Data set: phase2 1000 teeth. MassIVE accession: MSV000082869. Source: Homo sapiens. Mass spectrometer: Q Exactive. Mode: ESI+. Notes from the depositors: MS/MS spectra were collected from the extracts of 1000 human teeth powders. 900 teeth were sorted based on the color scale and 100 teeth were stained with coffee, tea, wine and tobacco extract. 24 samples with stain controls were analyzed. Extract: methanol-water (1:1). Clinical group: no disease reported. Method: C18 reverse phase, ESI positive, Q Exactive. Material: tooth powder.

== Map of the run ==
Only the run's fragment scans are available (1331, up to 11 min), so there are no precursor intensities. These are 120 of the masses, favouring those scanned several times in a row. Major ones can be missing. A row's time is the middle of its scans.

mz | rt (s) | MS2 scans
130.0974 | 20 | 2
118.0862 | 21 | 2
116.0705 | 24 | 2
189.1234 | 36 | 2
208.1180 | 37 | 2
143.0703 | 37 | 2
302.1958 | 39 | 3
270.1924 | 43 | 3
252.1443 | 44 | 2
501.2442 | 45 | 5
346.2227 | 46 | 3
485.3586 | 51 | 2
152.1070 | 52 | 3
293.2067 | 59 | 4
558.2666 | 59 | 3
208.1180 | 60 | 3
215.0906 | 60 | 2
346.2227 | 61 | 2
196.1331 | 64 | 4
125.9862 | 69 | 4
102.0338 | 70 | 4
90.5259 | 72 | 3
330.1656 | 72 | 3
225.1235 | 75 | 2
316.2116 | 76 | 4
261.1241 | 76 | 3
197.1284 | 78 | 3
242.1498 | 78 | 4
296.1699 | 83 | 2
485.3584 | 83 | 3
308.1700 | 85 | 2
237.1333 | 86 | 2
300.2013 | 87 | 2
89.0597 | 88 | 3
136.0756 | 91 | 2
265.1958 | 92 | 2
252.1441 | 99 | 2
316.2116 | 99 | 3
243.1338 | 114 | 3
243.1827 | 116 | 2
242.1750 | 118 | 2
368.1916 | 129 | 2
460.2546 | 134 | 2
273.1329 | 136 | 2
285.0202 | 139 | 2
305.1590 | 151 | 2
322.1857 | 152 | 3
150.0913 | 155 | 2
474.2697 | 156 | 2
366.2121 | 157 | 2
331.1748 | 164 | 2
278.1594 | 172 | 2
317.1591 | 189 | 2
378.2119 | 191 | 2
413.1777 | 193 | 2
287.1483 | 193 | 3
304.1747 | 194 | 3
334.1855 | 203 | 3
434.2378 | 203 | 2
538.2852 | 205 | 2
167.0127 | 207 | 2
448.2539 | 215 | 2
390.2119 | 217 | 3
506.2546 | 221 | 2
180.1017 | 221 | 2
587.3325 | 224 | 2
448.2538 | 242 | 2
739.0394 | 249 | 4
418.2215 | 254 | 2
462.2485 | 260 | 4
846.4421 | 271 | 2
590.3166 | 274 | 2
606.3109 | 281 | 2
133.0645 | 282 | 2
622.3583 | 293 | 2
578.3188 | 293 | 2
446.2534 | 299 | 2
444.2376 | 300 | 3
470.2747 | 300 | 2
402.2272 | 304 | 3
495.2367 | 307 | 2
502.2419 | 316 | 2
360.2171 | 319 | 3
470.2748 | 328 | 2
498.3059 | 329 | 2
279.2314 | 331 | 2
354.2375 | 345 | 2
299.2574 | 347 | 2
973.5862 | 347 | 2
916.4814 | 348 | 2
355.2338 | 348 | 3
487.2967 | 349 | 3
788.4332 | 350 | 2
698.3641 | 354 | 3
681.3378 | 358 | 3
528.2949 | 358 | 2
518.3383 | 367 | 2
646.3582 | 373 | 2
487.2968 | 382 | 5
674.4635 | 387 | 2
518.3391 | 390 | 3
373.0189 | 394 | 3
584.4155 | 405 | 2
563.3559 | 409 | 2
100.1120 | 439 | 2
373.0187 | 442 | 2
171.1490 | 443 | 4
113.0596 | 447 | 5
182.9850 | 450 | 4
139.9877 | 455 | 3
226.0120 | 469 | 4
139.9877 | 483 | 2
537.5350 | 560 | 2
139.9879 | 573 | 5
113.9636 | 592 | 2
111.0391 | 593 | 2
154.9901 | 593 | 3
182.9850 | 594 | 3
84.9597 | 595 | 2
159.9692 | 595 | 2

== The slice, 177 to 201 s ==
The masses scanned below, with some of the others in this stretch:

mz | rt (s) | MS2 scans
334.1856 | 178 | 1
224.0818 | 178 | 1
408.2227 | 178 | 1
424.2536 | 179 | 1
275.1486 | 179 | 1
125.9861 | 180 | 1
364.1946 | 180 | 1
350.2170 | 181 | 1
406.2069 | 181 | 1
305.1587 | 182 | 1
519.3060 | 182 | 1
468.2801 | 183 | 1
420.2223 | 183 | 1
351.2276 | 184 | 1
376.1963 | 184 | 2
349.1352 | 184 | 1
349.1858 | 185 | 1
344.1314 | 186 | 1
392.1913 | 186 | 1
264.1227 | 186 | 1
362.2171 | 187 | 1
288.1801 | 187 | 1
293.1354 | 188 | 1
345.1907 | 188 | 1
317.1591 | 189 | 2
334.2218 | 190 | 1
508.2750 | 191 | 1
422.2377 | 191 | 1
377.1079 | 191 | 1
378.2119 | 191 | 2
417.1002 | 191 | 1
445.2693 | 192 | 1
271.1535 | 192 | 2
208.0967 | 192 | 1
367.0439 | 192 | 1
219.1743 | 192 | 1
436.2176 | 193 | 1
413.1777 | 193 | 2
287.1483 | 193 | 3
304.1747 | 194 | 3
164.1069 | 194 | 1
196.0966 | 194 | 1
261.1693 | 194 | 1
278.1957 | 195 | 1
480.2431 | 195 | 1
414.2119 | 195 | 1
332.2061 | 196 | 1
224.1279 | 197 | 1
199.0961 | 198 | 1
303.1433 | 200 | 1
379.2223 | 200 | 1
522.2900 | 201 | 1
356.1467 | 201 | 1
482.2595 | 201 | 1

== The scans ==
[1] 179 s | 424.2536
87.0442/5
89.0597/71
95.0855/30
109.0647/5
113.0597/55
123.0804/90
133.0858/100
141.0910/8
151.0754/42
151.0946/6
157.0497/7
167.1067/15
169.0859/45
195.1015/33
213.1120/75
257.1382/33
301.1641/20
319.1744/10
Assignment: C19H38NO9+; most likely C19H34O9 as [M+NH4]+. No structure assigned. Confidence 0.93.
Annotated peaks:
  m/z 87.0442 C4H7O2+
  m/z 89.0597 C4H9O2+
  m/z 95.0855 C7H11+
  m/z 109.0647 C7H9O+
  m/z 113.0597 C6H9O2+
  m/z 123.0804 C8H11O+
  m/z 133.0858 C6H13O3+
  m/z 141.0910 C8H13O2+
  m/z 151.0754 C9H11O2+
  m/z 157.0497 C7H9O4+
  m/z 167.1067 C10H15O2+
  m/z 169.0859 C9H13O3+
  m/z 195.1015 C11H15O3+
  m/z 213.1120 C11H17O4+
  m/z 319.1744 C15H27O7+

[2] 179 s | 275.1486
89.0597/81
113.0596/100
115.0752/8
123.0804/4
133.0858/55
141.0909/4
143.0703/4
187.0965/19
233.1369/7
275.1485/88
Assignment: Composition C13H23O6+; not identified further. Confidence 0.94.
Annotated peaks:
  m/z 89.0597 C4H9O2+
  m/z 113.0596 C6H9O2+
  m/z 115.0752 C6H11O2+
  m/z 123.0804 C8H11O+
  m/z 133.0858 C6H13O3+
  m/z 141.0909 C8H13O2+
  m/z 143.0703 C7H11O3+
  m/z 187.0965 C9H15O4+ (C4H8O2 lost)
  m/z 275.1485 C13H23O6+ (precursor)

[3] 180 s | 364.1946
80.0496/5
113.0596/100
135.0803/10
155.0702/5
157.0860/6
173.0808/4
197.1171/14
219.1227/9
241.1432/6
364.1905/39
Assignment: C16H30NO8+; most likely C16H26O8 as [M+NH4]+. No structure assigned. Confidence 0.79. Likely class: Carboxylic acids and derivatives.
Annotated peaks:
  m/z 113.0596 C6H9O2+
  m/z 135.0803 C9H11O+
  m/z 155.0702 C8H11O3+
  m/z 157.0860 C8H13O3+
  m/z 173.0808 C8H13O4+
  m/z 197.1171 C11H17O3+
  m/z 219.1227 C10H19O5+
  m/z 241.1432 C13H21O4+

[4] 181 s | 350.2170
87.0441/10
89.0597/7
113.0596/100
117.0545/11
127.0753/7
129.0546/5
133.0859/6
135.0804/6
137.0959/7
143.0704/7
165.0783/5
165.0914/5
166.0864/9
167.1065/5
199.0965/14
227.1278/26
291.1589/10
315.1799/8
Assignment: C16H32NO7+; most likely C16H28O7 as [M+NH4]+. No structure assigned. Confidence 0.92.
Annotated peaks:
  m/z 87.0441 C4H7O2+
  m/z 89.0597 C4H9O2+
  m/z 113.0596 C6H9O2+
  m/z 117.0545 C5H9O3+
  m/z 127.0753 C7H11O2+
  m/z 129.0546 C6H9O3+
  m/z 133.0859 C6H13O3+
  m/z 135.0804 C9H11O+
  m/z 137.0959 C9H13O+
  m/z 143.0704 C7H11O3+
  m/z 165.0914 C10H13O2+
  m/z 166.0864 C9H12NO2+
  m/z 167.1065 C10H15O2+
  m/z 315.1799 C16H27O6+ (H2O + NH3 lost)

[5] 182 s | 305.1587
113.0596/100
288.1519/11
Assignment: Best ion formula, uncertain: C14H25O7+. Confidence 0.61.
Annotated peaks:
  m/z 113.0596 C6H9O2+

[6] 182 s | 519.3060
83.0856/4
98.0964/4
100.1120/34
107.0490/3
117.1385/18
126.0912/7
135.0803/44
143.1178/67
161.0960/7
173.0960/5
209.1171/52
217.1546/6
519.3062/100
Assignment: Composition C28H43N2O7+; not identified further. Confidence 0.98. Likely class: Benzene and substituted derivatives.
Annotated peaks:
  m/z 83.0856 C6H11+
  m/z 98.0964 C6H12N+
  m/z 100.1120 C6H14N+
  m/z 107.0490 C7H7O+
  m/z 117.1385 C6H17N2+
  m/z 126.0912 C7H12NO+
  m/z 135.0803 C9H11O+
  m/z 143.1178 C7H15N2O+
  m/z 161.0960 C11H13O+
  m/z 173.0960 C12H13O+
  m/z 209.1171 C12H17O3+
  m/z 217.1546 C10H21N2O3+
  m/z 519.3062 C28H43N2O7+ (precursor)

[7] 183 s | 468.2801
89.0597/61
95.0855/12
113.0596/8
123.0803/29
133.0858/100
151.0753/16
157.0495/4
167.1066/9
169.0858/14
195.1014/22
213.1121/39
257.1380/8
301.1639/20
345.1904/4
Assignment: C21H42NO10+; most likely C21H38O10 as [M+NH4]+. No structure assigned. Confidence 0.96.
Annotated peaks:
  m/z 89.0597 C4H9O2+
  m/z 95.0855 C7H11+
  m/z 113.0596 C6H9O2+
  m/z 123.0803 C8H11O+
  m/z 133.0858 C6H13O3+
  m/z 151.0753 C9H11O2+
  m/z 157.0495 C7H9O4+
  m/z 167.1066 C10H15O2+
  m/z 169.0858 C9H13O3+
  m/z 195.1014 C11H15O3+
  m/z 213.1121 C11H17O4+
  m/z 257.1380 C13H21O5+

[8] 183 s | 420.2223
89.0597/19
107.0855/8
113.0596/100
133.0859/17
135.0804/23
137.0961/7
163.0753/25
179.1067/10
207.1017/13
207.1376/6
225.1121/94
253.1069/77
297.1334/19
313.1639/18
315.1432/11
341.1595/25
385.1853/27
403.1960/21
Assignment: C19H34NO9+; most likely C19H30O9 as [M+NH4]+. No structure assigned. Confidence 0.90.
Annotated peaks:
  m/z 89.0597 C4H9O2+
  m/z 107.0855 C8H11+
  m/z 113.0596 C6H9O2+
  m/z 133.0859 C6H13O3+
  m/z 135.0804 C9H11O+
  m/z 137.0961 C9H13O+
  m/z 163.0753 C10H11O2+
  m/z 179.1067 C11H15O2+
  m/z 207.1017 C12H15O3+
  m/z 207.1376 C13H19O2+
  m/z 225.1121 C12H17O4+
  m/z 313.1639 C16H25O6+
  m/z 315.1432 C15H23O7+
  m/z 341.1595 C17H25O7+
  m/z 385.1853 C19H29O8+ (H2O + NH3 lost)
  m/z 403.1960 C19H31O9+ (NH3 lost)

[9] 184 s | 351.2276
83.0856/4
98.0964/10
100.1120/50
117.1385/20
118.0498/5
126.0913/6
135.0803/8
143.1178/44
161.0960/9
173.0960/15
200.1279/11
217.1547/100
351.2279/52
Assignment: C19H31N2O4+; most likely C19H30N2O4 as [M+H]+. No structure assigned. Confidence 0.98.
Annotated peaks:
  m/z 83.0856 C6H11+
  m/z 98.0964 C6H12N+
  m/z 100.1120 C6H14N+
  m/z 117.1385 C6H17N2+
  m/z 118.0498 C4H8NO3+
  m/z 126.0913 C7H12NO+
  m/z 135.0803 C9H11O+
  m/z 143.1178 C7H15N2O+
  m/z 161.0960 C11H13O+
  m/z 173.0960 C12H13O+
  m/z 200.1279 C10H18NO3+
  m/z 217.1547 C10H21N2O3+
  m/z 351.2279 C19H31N2O4+ (precursor)

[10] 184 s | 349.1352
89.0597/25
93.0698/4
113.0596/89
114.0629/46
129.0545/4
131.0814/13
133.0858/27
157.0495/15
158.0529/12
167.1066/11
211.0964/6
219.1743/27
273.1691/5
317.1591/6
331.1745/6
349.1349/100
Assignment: Fragments with one fitting formula: 133.0858 C6H13O3+, 131.0814 C5H11N2O2+, 113.0596 C6H9O2+, 89.0597 C4H9O2+. Often a marker: 133.0858 (polyethylene glycol unit), 89.0597 (polyethylene glycol unit); isomers are possible.

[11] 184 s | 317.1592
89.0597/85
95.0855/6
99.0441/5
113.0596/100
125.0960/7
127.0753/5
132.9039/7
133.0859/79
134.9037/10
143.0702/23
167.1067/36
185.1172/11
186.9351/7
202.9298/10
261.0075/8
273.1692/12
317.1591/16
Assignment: Best ion formula, uncertain: C15H25O7+. Confidence 0.79.
Annotated peaks:
  m/z 89.0597 C4H9O2+
  m/z 95.0855 C7H11+
  m/z 99.0441 C5H7O2+
  m/z 113.0596 C6H9O2+
  m/z 125.0960 C8H13O+
  m/z 127.0753 C7H11O2+
  m/z 133.0859 C6H13O3+
  m/z 143.0702 C7H11O3+
  m/z 167.1067 C10H15O2+
  m/z 185.1172 C10H17O3+
  m/z 273.1692 C14H25O5+ (CO2 lost)
  m/z 317.1591 C15H25O7+ (precursor)

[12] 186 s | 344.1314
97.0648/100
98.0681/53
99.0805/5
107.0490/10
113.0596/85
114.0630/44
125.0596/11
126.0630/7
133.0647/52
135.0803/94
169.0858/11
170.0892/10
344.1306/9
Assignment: Tentative formulas, best first: C19H22NO3S+, score 0.14; C13H23NNaO8+, score 0.10. Fragments with one fitting formula: 135.0803 C9H11O+, 125.0596 C7H9O2+, 113.0596 C6H9O2+, 107.0490 C7H7O+, 99.0805 C6H11O+, 97.0648 C6H9O+.

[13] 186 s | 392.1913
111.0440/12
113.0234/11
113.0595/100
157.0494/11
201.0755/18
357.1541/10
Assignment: C17H30NO9+; most likely C17H26O9 as [M+NH4]+. No structure assigned. Confidence 0.98. Likely class: Carboxylic acids and derivatives.
Annotated peaks:
  m/z 111.0440 C6H7O2+
  m/z 113.0234 C5H5O3+
  m/z 113.0595 C6H9O2+
  m/z 157.0494 C7H9O4+
  m/z 201.0755 C9H13O5+
  m/z 357.1541 C17H25O8+ (H2O + NH3 lost)

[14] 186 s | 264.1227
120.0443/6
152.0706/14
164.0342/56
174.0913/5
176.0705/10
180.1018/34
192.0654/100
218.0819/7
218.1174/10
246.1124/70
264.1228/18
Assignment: C14H18NO4+; most likely C14H17NO4 as [M+H]+. No structure assigned. Confidence 0.87.
Annotated peaks:
  m/z 120.0443 C7H6NO+
  m/z 152.0706 C8H10NO2+
  m/z 164.0342 C8H6NO3+
  m/z 174.0913 C11H12NO+ (C3H6O3 lost)
  m/z 176.0705 C10H10NO2+ (C4H8O2 lost)
  m/z 180.1018 C10H14NO2+ (C4H4O2 lost)
  m/z 192.0654 C10H10NO3+ (C4H8O lost)
  m/z 218.0819 C12H12NO3+ (C2H6O lost)
  m/z 218.1174 C13H16NO2+ (CH2O2 lost)
  m/z 246.1124 C14H16NO3+ (H2O lost)
  m/z 264.1228 C14H18NO4+ (precursor)

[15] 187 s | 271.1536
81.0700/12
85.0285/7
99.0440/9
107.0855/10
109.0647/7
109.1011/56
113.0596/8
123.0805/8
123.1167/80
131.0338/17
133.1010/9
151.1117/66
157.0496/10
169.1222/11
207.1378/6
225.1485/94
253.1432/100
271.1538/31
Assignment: Composition C14H23O5+; not identified further. Confidence 0.99.
Annotated peaks:
  m/z 81.0700 C6H9+
  m/z 85.0285 C4H5O2+
  m/z 99.0440 C5H7O2+
  m/z 107.0855 C8H11+
  m/z 109.0647 C7H9O+
  m/z 109.1011 C8H13+
  m/z 113.0596 C6H9O2+
  m/z 123.0805 C8H11O+
  m/z 123.1167 C9H15+
  m/z 131.0338 C5H7O4+
  m/z 133.1010 C10H13+
  m/z 151.1117 C10H15O+
  m/z 157.0496 C7H9O4+
  m/z 169.1222 C10H17O2+
  m/z 207.1378 C13H19O2+ (CH2O2 + H2O lost)
  m/z 225.1485 C13H21O3+ (CH2O2 lost)
  m/z 253.1432 C14H21O4+ (H2O lost)
  m/z 271.1538 C14H23O5+ (precursor)

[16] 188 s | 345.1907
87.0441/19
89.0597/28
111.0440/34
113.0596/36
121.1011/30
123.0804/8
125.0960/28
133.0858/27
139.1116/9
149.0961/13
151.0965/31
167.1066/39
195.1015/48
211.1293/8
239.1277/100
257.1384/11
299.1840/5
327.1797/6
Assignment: Composition C17H29O7+; not identified further. Confidence 0.97.
Annotated peaks:
  m/z 87.0441 C4H7O2+
  m/z 89.0597 C4H9O2+
  m/z 111.0440 C6H7O2+
  m/z 113.0596 C6H9O2+
  m/z 121.1011 C9H13+
  m/z 123.0804 C8H11O+
  m/z 125.0960 C8H13O+
  m/z 133.0858 C6H13O3+
  m/z 139.1116 C9H15O+
  m/z 149.0961 C10H13O+
  m/z 151.0965 C6H15O4+
  m/z 167.1066 C10H15O2+
  m/z 195.1015 C11H15O3+
  m/z 239.1277 C13H19O4+
  m/z 257.1384 C13H21O5+ (C4H8O2 lost)
  m/z 299.1840 C16H27O5+ (CH2O2 lost)
  m/z 327.1797 C17H27O6+ (H2O lost)

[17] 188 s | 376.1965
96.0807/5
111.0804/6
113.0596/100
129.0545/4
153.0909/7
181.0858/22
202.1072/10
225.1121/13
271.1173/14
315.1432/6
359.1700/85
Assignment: C17H30NO8+; most likely C17H26O8 as [M+NH4]+. No structure assigned. Confidence 0.99.
Annotated peaks:
  m/z 111.0804 C7H11O+
  m/z 113.0596 C6H9O2+
  m/z 129.0545 C6H9O3+
  m/z 153.0909 C9H13O2+
  m/z 181.0858 C10H13O3+
  m/z 202.1072 C9H16NO4+
  m/z 225.1121 C12H17O4+
  m/z 271.1173 C13H19O6+
  m/z 315.1432 C15H23O7+ (C2H7NO lost)
  m/z 359.1700 C17H27O8+ (NH3 lost)

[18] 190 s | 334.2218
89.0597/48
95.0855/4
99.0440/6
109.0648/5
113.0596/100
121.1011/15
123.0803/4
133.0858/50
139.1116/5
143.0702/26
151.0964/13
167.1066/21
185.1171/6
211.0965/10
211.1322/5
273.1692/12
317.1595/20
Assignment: C16H32NO6+; most likely C16H28O6 as [M+NH4]+. No structure assigned. Confidence 0.95.
Annotated peaks:
  m/z 89.0597 C4H9O2+
  m/z 95.0855 C7H11+
  m/z 99.0440 C5H7O2+
  m/z 109.0648 C7H9O+
  m/z 113.0596 C6H9O2+
  m/z 121.1011 C9H13+
  m/z 123.0803 C8H11O+
  m/z 133.0858 C6H13O3+
  m/z 139.1116 C9H15O+
  m/z 143.0702 C7H11O3+
  m/z 151.0964 C6H15O4+
  m/z 167.1066 C10H15O2+
  m/z 185.1171 C10H17O3+
  m/z 273.1692 C14H25O5+ (C2H7NO lost)

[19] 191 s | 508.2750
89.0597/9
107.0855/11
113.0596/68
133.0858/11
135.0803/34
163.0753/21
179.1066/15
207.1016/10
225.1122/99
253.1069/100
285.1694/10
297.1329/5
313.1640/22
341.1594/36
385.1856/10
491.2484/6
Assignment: Fragments with one fitting formula: 135.0803 C9H11O+, 133.0858 C6H13O3+, 113.0596 C6H9O2+, 107.0855 C8H11+, 89.0597 C4H9O2+.

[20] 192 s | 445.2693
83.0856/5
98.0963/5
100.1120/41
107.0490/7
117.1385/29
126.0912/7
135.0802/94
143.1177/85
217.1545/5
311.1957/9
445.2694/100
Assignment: C25H37N2O5+; most likely C25H36N2O5 as [M+H]+. No structure assigned. Confidence 0.98. Likely class: Benzene and substituted derivatives.
Structure candidates for C25H36N2O5 [M+H]+, most likely first:
  CC(C)(c1ccc(O)cc1)c1ccc(OCC(O)COC(=O)NCCCCCCN)cc1 (in silico) 21%
  not listed 79%
Annotated peaks:
  m/z 83.0856 C6H11+
  m/z 98.0963 C6H12N+
  m/z 100.1120 C6H14N+
  m/z 107.0490 C7H7O+
  m/z 117.1385 C6H17N2+
  m/z 126.0912 C7H12NO+
  m/z 135.0802 C9H11O+
  m/z 143.1177 C7H15N2O+
  m/z 217.1545 C10H21N2O3+
  m/z 311.1957 C16H27N2O4+
  m/z 445.2694 C25H37N2O5+ (precursor)

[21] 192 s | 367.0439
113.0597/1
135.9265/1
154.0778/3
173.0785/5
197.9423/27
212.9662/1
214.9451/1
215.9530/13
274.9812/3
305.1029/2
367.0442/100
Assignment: Likely inorganic or metal-containing ion. Confidence 0.80.

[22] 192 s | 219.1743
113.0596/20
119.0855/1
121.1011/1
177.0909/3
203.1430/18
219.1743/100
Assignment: Best ion formula, uncertain: C15H23O+.

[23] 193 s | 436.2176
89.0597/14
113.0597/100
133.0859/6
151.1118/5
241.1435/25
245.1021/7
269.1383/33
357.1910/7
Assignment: Best ion formula, uncertain: C19H34NO10+. Confidence 0.54.
Annotated peaks:
  m/z 89.0597 C4H9O2+
  m/z 113.0597 C6H9O2+
  m/z 133.0859 C6H13O3+
  m/z 151.1118 C10H15O+
  m/z 241.1435 C13H21O4+
  m/z 245.1021 C11H17O6+
  m/z 269.1383 C14H21O5+
  m/z 357.1910 C18H29O7+ (CH5NO3 lost)

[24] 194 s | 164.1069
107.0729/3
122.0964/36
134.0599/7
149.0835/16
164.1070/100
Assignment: Likely 1-[4-(dimethylamino)phenyl]ethanone, CC(=O)c1ccc(N(C)C)cc1 (C10H13NO, [M+H]+). Confidence 0.72. Likely class: Organooxygen compounds.
Structure candidates for C10H13NO [M+H]+, most likely first:
  1-[4-(dimethylamino)phenyl]ethanone, CC(=O)c1ccc(N(C)C)cc1 72%
  1-[3-(dimethylamino)phenyl]ethanone, CC(=O)c1cccc(N(C)C)c1 6%
  not listed 22%
Annotated peaks:
  m/z 122.0964 C8H12N+ (C2H2O lost)
  m/z 134.0599 C8H8NO+ (C2H6 lost)
  m/z 149.0835 C9H11NO+•
  m/z 164.1070 C10H14NO+ (precursor)

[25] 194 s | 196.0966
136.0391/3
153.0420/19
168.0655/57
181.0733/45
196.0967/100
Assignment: Composition C10H14NO3+; not identified further. Confidence 1.00. Likely class: Benzene and substituted derivatives.
Annotated peaks:
  m/z 136.0391 C7H6NO2+ (C3H8O lost)
  m/z 153.0420 C7H7NO3+•
  m/z 168.0655 C8H10NO3+ (C2H4 lost)
  m/z 181.0733 C9H11NO3+•
  m/z 196.0967 C10H14NO3+ (precursor)

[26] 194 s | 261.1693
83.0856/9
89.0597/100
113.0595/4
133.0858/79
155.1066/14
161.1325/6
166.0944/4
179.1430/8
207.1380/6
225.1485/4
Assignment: C13H25O5+; most likely C13H24O5 as [M+H]+. No structure assigned. Confidence 0.84.
Annotated peaks:
  m/z 83.0856 C6H11+
  m/z 89.0597 C4H9O2+
  m/z 113.0595 C6H9O2+
  m/z 133.0858 C6H13O3+
  m/z 155.1066 C9H15O2+
  m/z 161.1325 C12H17+
  m/z 179.1430 C12H19O+
  m/z 207.1380 C13H19O2+ (3 H2O lost)
  m/z 225.1485 C13H21O3+ (2 H2O lost)

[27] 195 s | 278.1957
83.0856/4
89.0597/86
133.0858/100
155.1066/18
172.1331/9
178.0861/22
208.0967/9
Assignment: Appears at about the same time as scan 26, and the two masses fit one molecule, C13H24O5, as [M+H]+ there and [M+NH4]+ here. The ion is then C13H28NO5+.
Annotated peaks:
  m/z 83.0856 C6H11+
  m/z 89.0597 C4H9O2+
  m/z 133.0858 C6H13O3+
  m/z 172.1331 C9H18NO2+

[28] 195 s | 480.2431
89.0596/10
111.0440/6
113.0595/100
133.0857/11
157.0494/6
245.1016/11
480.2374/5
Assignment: C21H38NO11+; most likely C21H34O11 as [M+NH4]+. No structure assigned. Confidence 0.81.
Annotated peaks:
  m/z 89.0596 C4H9O2+
  m/z 111.0440 C6H7O2+
  m/z 113.0595 C6H9O2+
  m/z 133.0857 C6H13O3+
  m/z 157.0494 C7H9O4+
  m/z 245.1016 C11H17O6+

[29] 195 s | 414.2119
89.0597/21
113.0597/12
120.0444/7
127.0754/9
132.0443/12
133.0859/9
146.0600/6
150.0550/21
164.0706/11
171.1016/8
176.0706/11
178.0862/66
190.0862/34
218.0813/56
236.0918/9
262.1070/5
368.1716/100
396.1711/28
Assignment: C20H32NO8+; most likely C20H31NO8 as [M+H]+. No structure assigned. Confidence 0.98. Likely class: Benzene and substituted derivatives.
Annotated peaks:
  m/z 89.0597 C4H9O2+
  m/z 113.0597 C6H9O2+
  m/z 120.0444 C7H6NO+
  m/z 127.0754 C7H11O2+
  m/z 132.0443 C8H6NO+
  m/z 133.0859 C6H13O3+
  m/z 146.0600 C9H8NO+
  m/z 150.0550 C8H8NO2+
  m/z 164.0706 C9H10NO2+
  m/z 171.1016 C9H15O3+
  m/z 176.0706 C10H10NO2+
  m/z 178.0862 C10H12NO2+
  m/z 190.0862 C11H12NO2+
  m/z 218.0813 C12H12NO3+
  m/z 236.0918 C12H14NO4+
  m/z 368.1716 C18H26NO7+ (C2H6O lost)

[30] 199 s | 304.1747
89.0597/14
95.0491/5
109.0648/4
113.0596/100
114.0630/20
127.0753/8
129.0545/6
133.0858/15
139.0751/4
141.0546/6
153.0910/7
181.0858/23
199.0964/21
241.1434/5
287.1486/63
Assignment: Best ion formula, uncertain: C14H26NO6+. Confidence 0.62.
Annotated peaks:
  m/z 89.0597 C4H9O2+
  m/z 95.0491 C6H7O+
  m/z 109.0648 C7H9O+
  m/z 113.0596 C6H9O2+
  m/z 127.0753 C7H11O2+
  m/z 129.0545 C6H9O3+
  m/z 133.0858 C6H13O3+
  m/z 139.0751 C8H11O2+
  m/z 141.0546 C7H9O3+
  m/z 153.0910 C9H13O2+
  m/z 199.0964 C10H15O4+
  m/z 241.1434 C13H21O4+ (CH5NO2 lost)
  m/z 287.1486 C14H23O6+ (NH3 lost)

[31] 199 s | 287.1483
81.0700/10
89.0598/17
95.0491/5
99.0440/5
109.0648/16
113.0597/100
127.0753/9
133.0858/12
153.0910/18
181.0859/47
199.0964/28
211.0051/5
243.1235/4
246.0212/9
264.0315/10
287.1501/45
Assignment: C14H23O6+; most likely C14H22O6 as [M+H]+. No structure assigned. This scan alone may not settle the call. Confidence 0.87.
Annotated peaks:
  m/z 81.0700 C6H9+
  m/z 89.0598 C4H9O2+
  m/z 95.0491 C6H7O+
  m/z 99.0440 C5H7O2+
  m/z 109.0648 C7H9O+
  m/z 113.0597 C6H9O2+
  m/z 127.0753 C7H11O2+
  m/z 133.0858 C6H13O3+
  m/z 153.0910 C9H13O2+
  m/z 181.0859 C10H13O3+
  m/z 199.0964 C10H15O4+ (C4H8O2 lost)
  m/z 243.1235 C12H19O5+ (C2H4O lost)
  m/z 287.1501 C14H23O6+ (precursor)

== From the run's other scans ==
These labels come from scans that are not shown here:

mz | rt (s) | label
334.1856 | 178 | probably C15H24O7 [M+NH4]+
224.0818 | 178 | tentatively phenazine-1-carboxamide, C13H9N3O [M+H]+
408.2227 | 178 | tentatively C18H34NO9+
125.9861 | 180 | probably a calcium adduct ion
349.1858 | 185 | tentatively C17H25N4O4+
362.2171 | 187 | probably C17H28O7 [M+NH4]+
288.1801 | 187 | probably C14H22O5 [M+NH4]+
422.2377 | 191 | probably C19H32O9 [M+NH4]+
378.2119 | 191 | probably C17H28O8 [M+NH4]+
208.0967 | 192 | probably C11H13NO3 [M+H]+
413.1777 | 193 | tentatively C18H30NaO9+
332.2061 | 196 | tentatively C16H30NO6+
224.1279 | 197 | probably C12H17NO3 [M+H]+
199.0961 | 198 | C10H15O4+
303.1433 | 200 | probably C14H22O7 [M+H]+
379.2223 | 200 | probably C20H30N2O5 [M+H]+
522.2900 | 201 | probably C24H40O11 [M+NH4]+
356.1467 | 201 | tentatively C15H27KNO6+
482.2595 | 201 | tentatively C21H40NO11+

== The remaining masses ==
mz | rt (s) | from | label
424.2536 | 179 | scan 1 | probably C19H34O9 [M+NH4]+, in a PEG-type series, so probably a contaminant
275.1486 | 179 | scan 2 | C13H23O6+
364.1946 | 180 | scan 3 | probably C16H26O8 [M+NH4]+
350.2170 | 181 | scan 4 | probably C16H28O7 [M+NH4]+
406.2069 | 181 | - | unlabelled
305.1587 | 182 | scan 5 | tentatively C14H25O7+
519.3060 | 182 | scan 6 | C28H43N2O7+
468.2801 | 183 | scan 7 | probably C21H38O10 [M+NH4]+, in a PEG-type series, so probably a contaminant
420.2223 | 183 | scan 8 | probably C19H30O9 [M+NH4]+
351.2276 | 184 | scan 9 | probably C19H30N2O4 [M+H]+
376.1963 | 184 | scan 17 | probably C17H26O8 [M+NH4]+
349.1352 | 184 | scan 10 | unlabelled
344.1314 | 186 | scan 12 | unlabelled
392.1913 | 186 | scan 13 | probably C17H26O9 [M+NH4]+
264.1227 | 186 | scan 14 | probably C14H17NO4 [M+H]+
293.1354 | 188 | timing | probably [M+Na]+ of the molecule that gives 288.1801 (C14H22O5)
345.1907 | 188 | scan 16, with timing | probably [M+H]+ of the molecule that gives 362.2171 (C17H28O7)
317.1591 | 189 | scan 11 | tentatively C15H25O7+
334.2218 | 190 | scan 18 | probably C16H28O6 [M+NH4]+
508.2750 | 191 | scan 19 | unlabelled
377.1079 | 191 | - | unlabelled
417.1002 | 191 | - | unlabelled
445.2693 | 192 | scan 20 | probably C25H36N2O5 [M+H]+
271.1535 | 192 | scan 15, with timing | probably [M+H]+ of the molecule that gives 288.1801 (C14H22O5)
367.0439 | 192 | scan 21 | probably an inorganic or metal-containing ion
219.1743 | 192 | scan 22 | tentatively C15H23O+
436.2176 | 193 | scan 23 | tentatively C19H34NO10+
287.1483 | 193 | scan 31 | probably C14H22O6 [M+H]+
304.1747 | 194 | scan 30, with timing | probably [M+NH4]+ of the molecule that gives 287.1483 (C14H22O6)
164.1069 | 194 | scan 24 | likely 1-[4-(dimethylamino)phenyl]ethanone, C10H13NO [M+H]+
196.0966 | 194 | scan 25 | C10H14NO3+
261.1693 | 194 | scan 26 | probably C13H24O5 [M+H]+
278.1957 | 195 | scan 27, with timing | probably [M+NH4]+ of the molecule that gives 261.1693 (C13H24O5)
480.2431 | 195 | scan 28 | probably C21H34O11 [M+NH4]+
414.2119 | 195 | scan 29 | probably C20H31NO8 [M+H]+

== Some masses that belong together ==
- At 187 s, 2 masses probably come from one molecule, C17H28O7: 362.2171 [M+NH4]+ and 345.1907 [M+H]+.
- At 187 s, 3 masses probably come from one molecule, C14H22O5: 288.1801 [M+NH4]+, 271.1535 [M+H]+ and 293.1354 [M+Na]+.
- At 193 s, 2 masses probably come from one molecule, C14H22O6: 287.1483 [M+H]+ and 304.1747 [M+NH4]+.
- At 194 s, 2 masses probably come from one molecule, C13H24O5: 261.1693 [M+H]+ and 278.1957 [M+NH4]+.